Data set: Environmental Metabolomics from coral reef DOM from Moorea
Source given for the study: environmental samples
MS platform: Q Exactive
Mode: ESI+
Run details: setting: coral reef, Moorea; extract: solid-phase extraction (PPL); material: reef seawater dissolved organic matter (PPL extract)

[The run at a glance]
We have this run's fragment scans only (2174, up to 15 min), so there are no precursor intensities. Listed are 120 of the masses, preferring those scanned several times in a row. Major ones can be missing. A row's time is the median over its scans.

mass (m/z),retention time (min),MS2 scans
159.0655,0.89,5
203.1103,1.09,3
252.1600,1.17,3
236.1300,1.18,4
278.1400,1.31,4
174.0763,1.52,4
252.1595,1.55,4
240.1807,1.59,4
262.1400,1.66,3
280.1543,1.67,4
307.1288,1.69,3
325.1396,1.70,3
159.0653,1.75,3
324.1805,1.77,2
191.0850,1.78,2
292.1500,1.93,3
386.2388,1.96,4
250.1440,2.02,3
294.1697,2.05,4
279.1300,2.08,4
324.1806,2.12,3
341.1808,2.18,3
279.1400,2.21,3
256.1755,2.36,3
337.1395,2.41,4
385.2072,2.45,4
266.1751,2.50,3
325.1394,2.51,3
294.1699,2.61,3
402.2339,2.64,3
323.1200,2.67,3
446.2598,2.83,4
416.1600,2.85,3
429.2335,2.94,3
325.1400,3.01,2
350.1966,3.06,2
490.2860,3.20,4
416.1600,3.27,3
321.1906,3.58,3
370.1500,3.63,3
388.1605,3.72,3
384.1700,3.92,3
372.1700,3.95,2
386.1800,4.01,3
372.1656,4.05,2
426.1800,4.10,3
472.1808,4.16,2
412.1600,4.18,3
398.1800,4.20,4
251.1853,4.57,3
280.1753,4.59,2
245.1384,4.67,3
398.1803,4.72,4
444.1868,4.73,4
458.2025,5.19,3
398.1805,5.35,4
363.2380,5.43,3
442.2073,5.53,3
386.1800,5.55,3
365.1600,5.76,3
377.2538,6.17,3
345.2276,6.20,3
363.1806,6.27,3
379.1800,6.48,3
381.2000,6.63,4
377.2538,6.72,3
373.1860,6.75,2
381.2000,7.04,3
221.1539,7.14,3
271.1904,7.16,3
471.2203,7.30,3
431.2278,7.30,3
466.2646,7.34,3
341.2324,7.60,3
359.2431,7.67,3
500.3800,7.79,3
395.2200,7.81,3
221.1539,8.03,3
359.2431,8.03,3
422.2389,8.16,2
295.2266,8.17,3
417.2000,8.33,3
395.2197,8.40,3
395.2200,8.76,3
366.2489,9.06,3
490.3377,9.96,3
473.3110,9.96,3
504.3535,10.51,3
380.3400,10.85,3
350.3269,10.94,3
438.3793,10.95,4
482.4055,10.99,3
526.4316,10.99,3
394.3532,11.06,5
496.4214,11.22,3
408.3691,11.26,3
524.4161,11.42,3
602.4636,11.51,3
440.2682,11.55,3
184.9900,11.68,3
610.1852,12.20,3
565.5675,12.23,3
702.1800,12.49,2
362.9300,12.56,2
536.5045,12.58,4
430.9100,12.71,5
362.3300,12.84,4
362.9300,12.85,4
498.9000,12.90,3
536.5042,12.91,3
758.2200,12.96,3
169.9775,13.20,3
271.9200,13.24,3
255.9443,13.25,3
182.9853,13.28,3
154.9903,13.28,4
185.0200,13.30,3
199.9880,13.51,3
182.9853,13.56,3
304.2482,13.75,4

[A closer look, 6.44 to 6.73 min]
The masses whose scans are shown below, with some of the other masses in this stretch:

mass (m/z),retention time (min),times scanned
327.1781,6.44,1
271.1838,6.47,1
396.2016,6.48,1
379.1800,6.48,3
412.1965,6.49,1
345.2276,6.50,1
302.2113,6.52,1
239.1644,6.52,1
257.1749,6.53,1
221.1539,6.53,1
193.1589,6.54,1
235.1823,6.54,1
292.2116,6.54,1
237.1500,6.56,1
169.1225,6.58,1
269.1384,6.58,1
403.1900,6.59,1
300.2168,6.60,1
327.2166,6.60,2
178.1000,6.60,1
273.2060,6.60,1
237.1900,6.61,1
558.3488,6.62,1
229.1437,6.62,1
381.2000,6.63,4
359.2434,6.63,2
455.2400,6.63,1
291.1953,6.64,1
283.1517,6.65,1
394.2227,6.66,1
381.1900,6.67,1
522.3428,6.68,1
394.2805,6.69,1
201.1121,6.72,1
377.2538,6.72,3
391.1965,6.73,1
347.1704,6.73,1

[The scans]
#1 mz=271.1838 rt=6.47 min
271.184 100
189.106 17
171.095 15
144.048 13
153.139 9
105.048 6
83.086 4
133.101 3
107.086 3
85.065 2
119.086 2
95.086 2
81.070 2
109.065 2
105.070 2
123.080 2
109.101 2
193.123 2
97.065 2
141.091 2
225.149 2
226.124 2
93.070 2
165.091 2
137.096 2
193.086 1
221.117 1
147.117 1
Candidate ion formulas, none certain: C14H27N2OS+, score 0.59. The first would be C14H26N2OS as [M+H]+. Under C14H27N2OS+: fragments: 189.106 C8H17N2OS+, 171.095 C8H15N2S+, 153.139 C9H17N2+, 147.117 C11H15+, 144.048 C6H10NOS+, 137.096 C9H13O+, 133.101 C10H13+, 123.080 C8H11O+, 119.086 C9H11+, 109.101 C8H13+, 109.065 C7H9O+, 107.086 C8H11+, 105.070 C8H9+, 105.048 C3H9N2S+, 97.065 C6H9O+, 95.086 C7H11+, 93.070 C7H9+, 85.065 C5H9O+, 83.086 C6H11+, 81.070 C6H9+.

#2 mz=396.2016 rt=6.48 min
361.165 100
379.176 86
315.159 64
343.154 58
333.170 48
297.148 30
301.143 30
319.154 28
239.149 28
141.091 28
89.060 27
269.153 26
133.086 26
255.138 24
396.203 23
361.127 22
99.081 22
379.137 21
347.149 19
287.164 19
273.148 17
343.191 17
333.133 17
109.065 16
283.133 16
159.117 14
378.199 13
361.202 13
Ion C20H30NO7+, likely [M+NH4]+ of C20H26O7; structure open. Confidence 0.96.
Peak assignments:
396.203 C20H30NO7+ precursor
379.176 C20H27O7+
361.165 C20H25O6+
347.149 C19H23O6+
343.154 C20H23O5+
333.170 C19H25O5+
333.133 C18H21O6+
319.154 C18H23O5+
315.159 C19H23O4+
301.143 C18H21O4+
297.148 C19H21O3+
287.164 C18H23O3+
283.133 C18H19O3+
273.148 C17H21O3+
269.153 C18H21O2+
255.138 C17H19O2+
239.149 C10H23O6+
159.117 C12H15+
141.091 C8H13O2+
133.086 C6H13O3+
109.065 C7H9O+
99.081 C6H11O+
89.060 C4H9O2+

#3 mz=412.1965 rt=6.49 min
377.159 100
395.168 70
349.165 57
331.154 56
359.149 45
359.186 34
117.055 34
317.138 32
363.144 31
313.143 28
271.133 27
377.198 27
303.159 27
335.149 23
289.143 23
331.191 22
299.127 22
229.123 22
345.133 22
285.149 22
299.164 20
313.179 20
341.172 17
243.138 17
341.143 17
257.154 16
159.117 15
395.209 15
Ion C20H30NO8+, likely [M+NH4]+ of C20H26O8; structure open. Confidence 0.96.
Peak assignments:
377.159 C20H25O7+
363.144 C19H23O7+
359.149 C20H23O6+
349.165 C19H25O6+
345.133 C19H21O6+
335.149 C18H23O6+
331.154 C19H23O5+
317.138 C18H21O5+
313.143 C19H21O4+
303.159 C18H23O4+
299.164 C19H23O3+
299.127 C18H19O4+
289.143 C17H21O4+
285.149 C18H21O3+
271.133 C17H19O3+
257.154 C17H21O2+
243.138 C16H19O2+
229.123 C15H17O2+
159.117 C12H15+
117.055 C5H9O3+

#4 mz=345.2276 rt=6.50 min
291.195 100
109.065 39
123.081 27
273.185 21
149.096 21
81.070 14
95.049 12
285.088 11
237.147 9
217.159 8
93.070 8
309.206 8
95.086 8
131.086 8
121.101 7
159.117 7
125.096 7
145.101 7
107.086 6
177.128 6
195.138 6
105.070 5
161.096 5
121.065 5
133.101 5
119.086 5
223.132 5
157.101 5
Ion C18H33O6+, likely [M+H]+ of C18H32O6; structure open. Confidence 0.97.
Ranked candidates for C18H32O6 [M+H]+:
delta14-9-PhytoF, CCC(O)C=CC(O)C1CC(O)C(CCCCCCCC(=O)O)O1 0.08
FA 18:2+4O, CCC(O)C1CC(O)C(C=CC(O)CCCCCCCC(=O)O)O1 0.05
delta14-10-PhytoF, CCC(O)C=CC1OC(C(O)CCCCCCCC(=O)O)CC1O 0.04
none of these 0.83
Peak assignments:
309.206 C18H29O4+
291.195 C18H27O3+
273.185 C18H25O2+
217.159 C15H21O+
195.138 C12H19O2+
177.128 C12H17O+
161.096 C11H13O+
159.117 C12H15+
157.101 C12H13+
149.096 C10H13O+
145.101 C11H13+
133.101 C10H13+
131.086 C10H11+
125.096 C8H13O+
123.081 C8H11O+
121.101 C9H13+
121.065 C8H9O+
119.086 C9H11+
109.065 C7H9O+
107.086 C8H11+
105.070 C8H9+
95.086 C7H11+
95.049 C6H7O+
93.070 C7H9+
81.070 C6H9+

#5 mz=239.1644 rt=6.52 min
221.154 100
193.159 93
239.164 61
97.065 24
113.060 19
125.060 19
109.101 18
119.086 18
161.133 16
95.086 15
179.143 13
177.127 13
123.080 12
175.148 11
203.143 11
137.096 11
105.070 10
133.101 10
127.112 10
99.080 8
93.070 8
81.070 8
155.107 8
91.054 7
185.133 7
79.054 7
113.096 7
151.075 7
Composition C14H23O3+; not identified further. Confidence 1.00.
Peak assignments:
239.164 C14H23O3+ precursor
221.154 C14H21O2+
203.143 C14H19O+
193.159 C13H21O+
185.133 C14H17+
179.143 C12H19O+
177.127 C12H17O+
175.148 C13H19+
161.133 C12H17+
155.107 C9H15O2+
151.075 C9H11O2+
137.096 C9H13O+
133.101 C10H13+
127.112 C8H15O+
125.060 C7H9O2+
123.080 C8H11O+
119.086 C9H11+
113.096 C7H13O+
113.060 C6H9O2+
109.101 C8H13+
105.070 C8H9+
99.080 C6H11O+
97.065 C6H9O+
95.086 C7H11+
93.070 C7H9+
91.054 C7H7+
81.070 C6H9+
79.054 C6H7+

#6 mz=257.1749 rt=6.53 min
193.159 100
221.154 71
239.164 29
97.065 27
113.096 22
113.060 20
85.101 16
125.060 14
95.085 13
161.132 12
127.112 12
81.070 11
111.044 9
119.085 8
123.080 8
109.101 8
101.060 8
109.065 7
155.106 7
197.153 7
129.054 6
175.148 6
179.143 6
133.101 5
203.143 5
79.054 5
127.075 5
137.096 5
Composition C14H25O4+; not identified further. Confidence 1.00.
Peak assignments:
239.164 C14H23O3+
221.154 C14H21O2+
203.143 C14H19O+
197.153 C12H21O2+
193.159 C13H21O+
179.143 C12H19O+
175.148 C13H19+
161.132 C12H17+
155.106 C9H15O2+
137.096 C9H13O+
133.101 C10H13+
129.054 C6H9O3+
127.112 C8H15O+
127.075 C7H11O2+
125.060 C7H9O2+
123.080 C8H11O+
119.085 C9H11+
113.096 C7H13O+
113.060 C6H9O2+
111.044 C6H7O2+
109.101 C8H13+
109.065 C7H9O+
101.060 C5H9O2+
97.065 C6H9O+
95.085 C7H11+
85.101 C6H13+
81.070 C6H9+
79.054 C6H7+

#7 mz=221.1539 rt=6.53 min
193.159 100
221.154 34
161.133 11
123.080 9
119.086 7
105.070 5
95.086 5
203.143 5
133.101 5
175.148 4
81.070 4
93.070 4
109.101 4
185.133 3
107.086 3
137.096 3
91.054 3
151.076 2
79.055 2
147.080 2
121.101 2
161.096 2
Composition C14H21O2+; not identified further. Confidence 1.00.
Peak assignments:
221.154 C14H21O2+ precursor
203.143 C14H19O+
193.159 C13H21O+
175.148 C13H19+
161.133 C12H17+
133.101 C10H13+
123.080 C8H11O+
119.086 C9H11+
105.070 C8H9+
95.086 C7H11+
81.070 C6H9+

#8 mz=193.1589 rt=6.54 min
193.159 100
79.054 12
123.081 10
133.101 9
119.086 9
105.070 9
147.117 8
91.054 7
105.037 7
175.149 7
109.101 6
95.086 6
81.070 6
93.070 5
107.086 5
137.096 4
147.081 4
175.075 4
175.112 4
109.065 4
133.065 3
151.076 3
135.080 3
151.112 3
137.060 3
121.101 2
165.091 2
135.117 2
Composition C13H21O+; not identified further. Confidence 1.00.
Peak assignments:
193.159 C13H21O+ precursor
175.149 C13H19+
151.112 C10H15O+
147.117 C11H15+
137.096 C9H13O+
135.117 C10H15+
135.080 C9H11O+
133.101 C10H13+
123.081 C8H11O+
121.101 C9H13+
119.086 C9H11+
109.101 C8H13+
109.065 C7H9O+
107.086 C8H11+
105.070 C8H9+
95.086 C7H11+
93.070 C7H9+
91.054 C7H7+
81.070 C6H9+
79.054 C6H7+

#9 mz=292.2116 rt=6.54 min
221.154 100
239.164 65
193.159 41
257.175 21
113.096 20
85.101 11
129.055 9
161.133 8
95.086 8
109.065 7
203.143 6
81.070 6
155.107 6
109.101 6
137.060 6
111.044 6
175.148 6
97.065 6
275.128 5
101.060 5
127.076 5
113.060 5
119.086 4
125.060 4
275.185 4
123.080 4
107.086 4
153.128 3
Ion C14H30NO5+, likely [M+NH4]+ of C14H26O5; structure open. Confidence 0.99.
Peak assignments:
275.185 C14H27O5+
257.175 C14H25O4+
239.164 C14H23O3+
221.154 C14H21O2+
203.143 C14H19O+
193.159 C13H21O+
175.148 C13H19+
161.133 C12H17+
155.107 C9H15O2+
137.060 C8H9O2+
129.055 C6H9O3+
127.076 C7H11O2+
125.060 C7H9O2+
119.086 C9H11+
113.096 C7H13O+
113.060 C6H9O2+
111.044 C6H7O2+
109.101 C8H13+
109.065 C7H9O+
101.060 C5H9O2+
97.065 C6H9O+
95.086 C7H11+
85.101 C6H13+
81.070 C6H9+

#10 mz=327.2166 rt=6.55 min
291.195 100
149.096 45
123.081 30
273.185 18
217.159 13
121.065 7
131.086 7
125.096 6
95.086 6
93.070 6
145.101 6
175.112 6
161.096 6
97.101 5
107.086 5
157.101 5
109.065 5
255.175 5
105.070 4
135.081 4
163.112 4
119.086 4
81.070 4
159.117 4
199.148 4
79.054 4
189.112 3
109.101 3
Ion C18H31O5+, likely [M+H]+ of C18H30O5; structure open. Confidence 0.87.
Peak assignments:
291.195 C18H27O3+
273.185 C18H25O2+
255.175 C18H23O+
217.159 C15H21O+
175.112 C12H15O+
163.112 C11H15O+
161.096 C11H13O+
159.117 C12H15+
157.101 C12H13+
149.096 C10H13O+
145.101 C11H13+
135.081 C9H11O+
131.086 C10H11+
125.096 C8H13O+
123.081 C8H11O+
121.065 C8H9O+
119.086 C9H11+
109.065 C7H9O+
107.086 C8H11+
105.070 C8H9+
97.101 C7H13+
95.086 C7H11+
93.070 C7H9+
81.070 C6H9+

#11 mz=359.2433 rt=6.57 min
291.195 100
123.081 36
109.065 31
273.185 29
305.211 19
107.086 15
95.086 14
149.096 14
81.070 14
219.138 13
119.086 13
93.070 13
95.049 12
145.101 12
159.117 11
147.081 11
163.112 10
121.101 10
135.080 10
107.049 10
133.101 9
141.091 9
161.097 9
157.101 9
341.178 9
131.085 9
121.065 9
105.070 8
Ion C19H35O6+, likely [M+H]+ of C19H34O6; structure open. Confidence 0.94. Class: Fatty Acyls.
Peak assignments:
305.211 C19H29O3+
291.195 C18H27O3+
273.185 C18H25O2+
163.112 C11H15O+
161.097 C11H13O+
159.117 C12H15+
157.101 C12H13+
149.096 C10H13O+
147.081 C10H11O+
145.101 C11H13+
141.091 C8H13O2+
135.080 C9H11O+
133.101 C10H13+
131.085 C10H11+
123.081 C8H11O+
121.101 C9H13+
121.065 C8H9O+
119.086 C9H11+
109.065 C7H9O+
107.086 C8H11+
107.049 C7H7O+
105.070 C8H9+
95.086 C7H11+
95.049 C6H7O+
93.070 C7H9+
81.070 C6H9+

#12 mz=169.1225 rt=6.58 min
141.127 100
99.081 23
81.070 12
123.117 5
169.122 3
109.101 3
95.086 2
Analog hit: Safranal | CC1=C(C=O)C(C)(C)CC=C1 | [M+H]+ | delta +18.0106 | +H2O. 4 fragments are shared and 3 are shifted. That gives C10H17O2+. Likely change: water added: a hydrated form, or a less dehydrated ion of the same compound. The scaffold is a hypothesis.
Peak assignments:
169.122 C10H17O2+ precursor
141.127 C9H17O+
123.117 C9H15+
109.101 C8H13+
99.081 C6H11O+
95.086 C7H11+
81.070 C6H9+

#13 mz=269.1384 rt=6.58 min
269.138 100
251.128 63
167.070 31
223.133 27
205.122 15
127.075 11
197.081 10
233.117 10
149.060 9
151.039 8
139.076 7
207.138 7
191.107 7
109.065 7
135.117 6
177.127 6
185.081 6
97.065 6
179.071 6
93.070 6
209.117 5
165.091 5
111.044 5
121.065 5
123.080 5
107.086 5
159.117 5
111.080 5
Ion C14H21O5+, likely [M+H]+ of C14H20O5; structure open. Confidence 0.86.
Peak assignments:
269.138 C14H21O5+ precursor
251.128 C14H19O4+
233.117 C14H17O3+
223.133 C13H19O3+
209.117 C12H17O3+
207.138 C13H19O2+
205.122 C13H17O2+
197.081 C10H13O4+
191.107 C12H15O2+
185.081 C9H13O4+
179.071 C10H11O3+
177.127 C12H17O+
167.070 C9H11O3+
165.091 C10H13O2+
159.117 C12H15+
151.039 C8H7O3+
149.060 C9H9O2+
139.076 C8H11O2+
135.117 C10H15+
127.075 C7H11O2+
123.080 C8H11O+
121.065 C8H9O+
111.080 C7H11O+
111.044 C6H7O2+
109.065 C7H9O+
107.086 C8H11+
97.065 C6H9O+
93.070 C7H9+

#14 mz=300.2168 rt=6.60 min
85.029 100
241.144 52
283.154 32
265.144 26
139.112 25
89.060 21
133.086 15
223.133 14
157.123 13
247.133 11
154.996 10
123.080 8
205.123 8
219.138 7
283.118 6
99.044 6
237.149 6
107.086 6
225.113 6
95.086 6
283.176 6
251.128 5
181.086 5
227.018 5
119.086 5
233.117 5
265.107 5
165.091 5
Lipid: CAR 9:1 (C16H29NO4, [M+H]+).
Peak assignments:
241.144 C13H21O4+
237.149 C14H21O3+
223.133 C13H19O3+
219.138 C14H19O2+
205.123 C13H17O2+
165.091 C10H13O2+
157.123 C9H17O2+
139.112 C9H15O+
123.080 C8H11O+
119.086 C9H11+
107.086 C8H11+
99.044 C5H7O2+
95.086 C7H11+
85.029 C4H5O2+

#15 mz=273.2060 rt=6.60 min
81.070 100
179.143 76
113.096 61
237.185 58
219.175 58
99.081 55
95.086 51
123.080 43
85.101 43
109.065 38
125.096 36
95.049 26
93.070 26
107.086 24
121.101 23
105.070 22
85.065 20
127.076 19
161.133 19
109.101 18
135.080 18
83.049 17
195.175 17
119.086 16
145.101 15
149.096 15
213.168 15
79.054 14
Ion C15H29O4+, likely [M+H]+ of C15H28O4; structure open. Confidence 0.83.
Peak assignments:
237.185 C15H25O2+
219.175 C15H23O+
195.175 C13H23O+
179.143 C12H19O+
161.133 C12H17+
149.096 C10H13O+
145.101 C11H13+
135.080 C9H11O+
127.076 C7H11O2+
125.096 C8H13O+
123.080 C8H11O+
121.101 C9H13+
119.086 C9H11+
113.096 C7H13O+
109.101 C8H13+
109.065 C7H9O+
107.086 C8H11+
105.070 C8H9+
99.081 C6H11O+
95.086 C7H11+
95.049 C6H7O+
93.070 C7H9+
85.101 C6H13+
85.065 C5H9O+
83.049 C5H7O+
81.070 C6H9+
79.054 C6H7+

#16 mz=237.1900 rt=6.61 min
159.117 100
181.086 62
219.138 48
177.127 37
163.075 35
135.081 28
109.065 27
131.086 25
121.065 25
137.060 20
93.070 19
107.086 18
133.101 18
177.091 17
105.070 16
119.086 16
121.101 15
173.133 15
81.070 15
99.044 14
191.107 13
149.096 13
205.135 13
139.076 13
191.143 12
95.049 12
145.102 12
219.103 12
No confident match or formula.

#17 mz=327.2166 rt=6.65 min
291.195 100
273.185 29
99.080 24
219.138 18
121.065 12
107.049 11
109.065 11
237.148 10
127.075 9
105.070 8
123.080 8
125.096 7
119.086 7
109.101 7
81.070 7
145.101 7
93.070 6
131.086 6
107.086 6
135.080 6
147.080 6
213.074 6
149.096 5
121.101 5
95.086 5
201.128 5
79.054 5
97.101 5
Ion C18H31O5+, likely [M+H]+ of C18H30O5; structure open. Confidence 0.84.
Peak assignments:
291.195 C18H27O3+
273.185 C18H25O2+
237.148 C14H21O3+
149.096 C10H13O+
147.080 C10H11O+
145.101 C11H13+
135.080 C9H11O+
131.086 C10H11+
127.075 C7H11O2+
125.096 C8H13O+
123.080 C8H11O+
121.101 C9H13+
121.065 C8H9O+
119.086 C9H11+
109.101 C8H13+
109.065 C7H9O+
107.086 C8H11+
107.049 C7H7O+
105.070 C8H9+
99.080 C6H11O+
97.101 C7H13+
95.086 C7H11+
93.070 C7H9+
81.070 C6H9+
79.054 C6H7+

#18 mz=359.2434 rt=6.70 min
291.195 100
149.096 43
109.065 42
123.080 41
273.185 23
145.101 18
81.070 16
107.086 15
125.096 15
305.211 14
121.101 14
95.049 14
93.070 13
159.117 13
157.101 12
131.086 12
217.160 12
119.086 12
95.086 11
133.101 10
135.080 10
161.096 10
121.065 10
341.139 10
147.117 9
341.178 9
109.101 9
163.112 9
Ion C19H35O6+, likely [M+H]+ of C19H34O6; structure open. Confidence 0.94.
Peak assignments:
305.211 C19H29O3+
291.195 C18H27O3+
273.185 C18H25O2+
163.112 C11H15O+
161.096 C11H13O+
159.117 C12H15+
157.101 C12H13+
149.096 C10H13O+
147.117 C11H15+
145.101 C11H13+
135.080 C9H11O+
133.101 C10H13+
131.086 C10H11+
125.096 C8H13O+
123.080 C8H11O+
121.101 C9H13+
121.065 C8H9O+
119.086 C9H11+
109.101 C8H13+
109.065 C7H9O+
107.086 C8H11+
95.086 C7H11+
95.049 C6H7O+
93.070 C7H9+
81.070 C6H9+

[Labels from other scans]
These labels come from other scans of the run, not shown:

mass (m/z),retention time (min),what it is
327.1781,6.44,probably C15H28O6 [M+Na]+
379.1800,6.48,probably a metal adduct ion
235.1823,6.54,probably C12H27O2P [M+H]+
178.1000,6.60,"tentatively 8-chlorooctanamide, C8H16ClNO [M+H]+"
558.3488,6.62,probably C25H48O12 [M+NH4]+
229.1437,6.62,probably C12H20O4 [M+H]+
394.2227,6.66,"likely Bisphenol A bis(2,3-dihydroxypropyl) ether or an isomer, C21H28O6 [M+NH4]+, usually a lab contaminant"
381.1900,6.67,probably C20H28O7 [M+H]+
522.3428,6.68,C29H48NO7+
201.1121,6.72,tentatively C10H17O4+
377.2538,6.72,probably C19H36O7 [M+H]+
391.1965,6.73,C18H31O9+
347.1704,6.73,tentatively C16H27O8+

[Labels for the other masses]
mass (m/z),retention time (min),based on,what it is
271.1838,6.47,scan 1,unknown
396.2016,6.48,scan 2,probably C20H26O7 [M+NH4]+
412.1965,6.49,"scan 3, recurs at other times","probably C20H26O8 [M+NH4]+ (perhaps background, or a peak's tail)"
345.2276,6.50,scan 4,probably C18H32O6 [M+H]+
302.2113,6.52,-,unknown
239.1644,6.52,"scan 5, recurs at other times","C14H23O3+ (perhaps background, or a peak's tail)"
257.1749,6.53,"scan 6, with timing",probably [M+H-H2O]+ of the molecule that gives 292.2116 (C14H26O5)
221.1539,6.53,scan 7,C14H21O2+
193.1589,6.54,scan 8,C13H21O+
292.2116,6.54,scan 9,probably C14H26O5 [M+NH4]+
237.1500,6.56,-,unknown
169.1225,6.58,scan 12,C10H17O2+
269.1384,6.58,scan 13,probably C14H20O5 [M+H]+
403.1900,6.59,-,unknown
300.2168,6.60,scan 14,"CAR 9:1, C16H29NO4 [M+H]+"
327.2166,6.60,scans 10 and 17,probably C18H30O5 [M+H]+
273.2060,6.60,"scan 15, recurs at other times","probably C15H28O4 [M+H]+ (perhaps background, or a peak's tail)"
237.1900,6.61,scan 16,unknown
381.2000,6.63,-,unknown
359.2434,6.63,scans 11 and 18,probably C19H34O6 [M+H]+
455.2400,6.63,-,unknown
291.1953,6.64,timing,probably [M+H-2H2O]+ of the molecule that gives 327.2166 (C18H30O5)
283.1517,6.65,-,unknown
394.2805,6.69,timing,probably [M+NH4]+ of the molecule that gives 377.2538 (C19H36O7)

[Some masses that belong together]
- At 6.54 min, 2 masses probably come from one molecule, C14H26O5: 292.2116 [M+NH4]+ and 257.1749 [M+H-H2O]+.
- At 6.60 min, 2 masses probably come from one molecule, C18H30O5: 327.2166 [M+H]+ and 291.1953 [M+H-2H2O]+.
- At 6.72 min, 2 masses probably come from one molecule, C19H36O7: 377.2538 [M+H]+ and 394.2805 [M+NH4]+.